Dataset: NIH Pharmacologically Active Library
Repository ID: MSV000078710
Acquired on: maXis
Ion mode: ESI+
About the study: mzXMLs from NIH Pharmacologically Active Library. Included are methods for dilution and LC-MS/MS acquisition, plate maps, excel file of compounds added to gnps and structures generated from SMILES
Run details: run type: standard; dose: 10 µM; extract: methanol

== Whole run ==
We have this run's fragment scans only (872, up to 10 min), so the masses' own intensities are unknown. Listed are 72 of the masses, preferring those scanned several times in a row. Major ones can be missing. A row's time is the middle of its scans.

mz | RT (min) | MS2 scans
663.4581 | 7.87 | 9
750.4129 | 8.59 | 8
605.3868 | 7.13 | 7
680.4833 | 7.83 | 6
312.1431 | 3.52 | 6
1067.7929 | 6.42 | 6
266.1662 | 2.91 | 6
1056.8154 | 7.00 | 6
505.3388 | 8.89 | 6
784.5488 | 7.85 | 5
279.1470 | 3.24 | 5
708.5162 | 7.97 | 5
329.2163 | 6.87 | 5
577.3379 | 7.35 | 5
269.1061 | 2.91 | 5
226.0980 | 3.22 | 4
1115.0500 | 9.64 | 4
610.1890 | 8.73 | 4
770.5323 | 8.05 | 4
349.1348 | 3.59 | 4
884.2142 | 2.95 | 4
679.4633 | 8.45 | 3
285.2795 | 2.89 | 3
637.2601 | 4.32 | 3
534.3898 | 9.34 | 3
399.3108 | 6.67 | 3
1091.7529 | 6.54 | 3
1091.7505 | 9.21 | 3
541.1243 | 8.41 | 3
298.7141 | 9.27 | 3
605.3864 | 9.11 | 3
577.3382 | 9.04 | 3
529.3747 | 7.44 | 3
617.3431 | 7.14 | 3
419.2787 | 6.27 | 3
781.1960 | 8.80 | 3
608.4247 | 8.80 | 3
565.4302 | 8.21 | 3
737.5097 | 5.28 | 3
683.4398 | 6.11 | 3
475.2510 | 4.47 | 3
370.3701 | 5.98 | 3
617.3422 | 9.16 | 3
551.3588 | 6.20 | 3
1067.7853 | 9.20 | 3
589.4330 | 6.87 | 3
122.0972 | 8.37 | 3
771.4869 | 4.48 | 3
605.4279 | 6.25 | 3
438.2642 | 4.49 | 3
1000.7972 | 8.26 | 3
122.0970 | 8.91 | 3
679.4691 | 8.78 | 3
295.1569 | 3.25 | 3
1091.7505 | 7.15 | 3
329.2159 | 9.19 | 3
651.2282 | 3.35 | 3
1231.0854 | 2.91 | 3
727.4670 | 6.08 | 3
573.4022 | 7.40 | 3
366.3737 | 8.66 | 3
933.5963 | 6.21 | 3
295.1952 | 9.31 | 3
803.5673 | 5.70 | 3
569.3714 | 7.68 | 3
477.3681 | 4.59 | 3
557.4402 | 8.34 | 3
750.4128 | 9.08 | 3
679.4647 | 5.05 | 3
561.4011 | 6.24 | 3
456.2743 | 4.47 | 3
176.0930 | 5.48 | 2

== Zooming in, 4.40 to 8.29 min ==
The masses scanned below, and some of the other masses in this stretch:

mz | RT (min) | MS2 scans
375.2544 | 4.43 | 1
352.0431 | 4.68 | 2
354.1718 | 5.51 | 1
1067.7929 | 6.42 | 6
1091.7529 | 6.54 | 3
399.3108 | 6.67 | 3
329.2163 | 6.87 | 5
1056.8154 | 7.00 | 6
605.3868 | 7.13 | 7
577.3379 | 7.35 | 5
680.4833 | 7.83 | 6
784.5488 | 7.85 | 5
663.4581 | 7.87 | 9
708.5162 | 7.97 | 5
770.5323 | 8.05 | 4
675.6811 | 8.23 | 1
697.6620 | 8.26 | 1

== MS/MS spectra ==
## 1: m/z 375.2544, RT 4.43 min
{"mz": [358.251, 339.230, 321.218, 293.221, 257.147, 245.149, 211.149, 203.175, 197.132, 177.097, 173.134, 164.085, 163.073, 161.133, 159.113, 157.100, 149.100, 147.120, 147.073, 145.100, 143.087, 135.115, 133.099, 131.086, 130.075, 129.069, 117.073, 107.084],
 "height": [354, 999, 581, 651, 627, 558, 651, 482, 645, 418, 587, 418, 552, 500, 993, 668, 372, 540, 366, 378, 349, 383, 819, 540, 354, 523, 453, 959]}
The ion is C23H35O4+. Likely class: Steroids and steroid derivatives.

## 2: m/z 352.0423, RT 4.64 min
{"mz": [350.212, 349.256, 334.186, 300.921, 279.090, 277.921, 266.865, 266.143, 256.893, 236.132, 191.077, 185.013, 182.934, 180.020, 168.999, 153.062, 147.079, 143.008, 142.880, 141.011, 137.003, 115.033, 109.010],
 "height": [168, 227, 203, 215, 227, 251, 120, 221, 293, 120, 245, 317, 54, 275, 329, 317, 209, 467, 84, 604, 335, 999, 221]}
[M+H]+ of C14H13N3O4S2: Meloxicam, Cc1cnc(NC(=O)C2=C(O)c3ccccc3S(=O)(=O)N2C)s1, or an isomer much like it. Likely class: Benzothiazines.
Structure candidates for C14H13N3O4S2 [M+H]+, most likely first: Meloxicam, Cc1cnc(NC(=O)C2=C(O)c3ccccc3S(=O)(=O)N2C)s1 (56%); none of these (44%)

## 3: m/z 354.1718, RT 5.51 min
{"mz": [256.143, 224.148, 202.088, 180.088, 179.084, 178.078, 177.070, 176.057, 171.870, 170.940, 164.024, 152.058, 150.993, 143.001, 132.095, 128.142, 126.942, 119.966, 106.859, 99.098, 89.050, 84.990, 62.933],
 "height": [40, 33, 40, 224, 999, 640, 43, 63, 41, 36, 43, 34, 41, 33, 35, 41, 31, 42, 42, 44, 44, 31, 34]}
The ion is C21H24NO4+.

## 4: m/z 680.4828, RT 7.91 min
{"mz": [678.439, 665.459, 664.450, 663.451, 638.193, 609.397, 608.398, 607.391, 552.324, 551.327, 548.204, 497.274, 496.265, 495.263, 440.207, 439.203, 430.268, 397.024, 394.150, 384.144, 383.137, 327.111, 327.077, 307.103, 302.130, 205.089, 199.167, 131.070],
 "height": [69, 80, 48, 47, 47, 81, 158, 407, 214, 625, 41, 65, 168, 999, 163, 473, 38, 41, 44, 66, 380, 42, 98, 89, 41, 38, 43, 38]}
The ion is C42H67NO4P+. Likely class: Organic phosphoric acids and derivatives.

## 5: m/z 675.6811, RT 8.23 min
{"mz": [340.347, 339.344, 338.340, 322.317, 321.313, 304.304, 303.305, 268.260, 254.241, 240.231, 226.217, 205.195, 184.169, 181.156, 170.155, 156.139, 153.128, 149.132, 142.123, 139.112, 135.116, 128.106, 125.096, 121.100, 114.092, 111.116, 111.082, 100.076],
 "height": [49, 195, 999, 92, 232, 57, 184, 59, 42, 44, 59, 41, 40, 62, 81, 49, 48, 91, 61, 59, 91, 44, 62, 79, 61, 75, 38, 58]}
The ion is C44H87N2O2+. Likely class: Fatty Acyls.

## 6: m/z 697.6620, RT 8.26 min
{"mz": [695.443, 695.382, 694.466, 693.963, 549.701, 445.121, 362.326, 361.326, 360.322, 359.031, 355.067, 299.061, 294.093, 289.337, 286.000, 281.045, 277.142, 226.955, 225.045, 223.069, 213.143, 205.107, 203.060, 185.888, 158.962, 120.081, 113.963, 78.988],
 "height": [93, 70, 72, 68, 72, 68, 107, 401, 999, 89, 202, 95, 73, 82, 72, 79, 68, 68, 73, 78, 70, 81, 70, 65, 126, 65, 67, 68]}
The ion is C44H86N2NaO2+. This ion alone may not settle the call.

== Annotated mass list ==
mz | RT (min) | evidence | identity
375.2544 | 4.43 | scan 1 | C23H35O4+
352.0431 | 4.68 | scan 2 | Meloxicam or an isomer, C14H13N3O4S2 [M+H]+
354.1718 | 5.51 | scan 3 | C21H24NO4+
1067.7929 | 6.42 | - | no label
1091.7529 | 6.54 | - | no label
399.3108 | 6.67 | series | likely a PEG-type polymer or detergent, in a series with steps of C2H4O
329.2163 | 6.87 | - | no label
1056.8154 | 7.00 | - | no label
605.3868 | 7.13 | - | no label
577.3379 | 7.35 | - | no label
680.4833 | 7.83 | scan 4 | C42H67NO4P+
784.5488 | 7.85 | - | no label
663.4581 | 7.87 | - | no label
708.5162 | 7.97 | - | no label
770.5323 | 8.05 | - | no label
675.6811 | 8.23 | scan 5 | C44H87N2O2+
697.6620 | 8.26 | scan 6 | probably C44H86N2NaO2+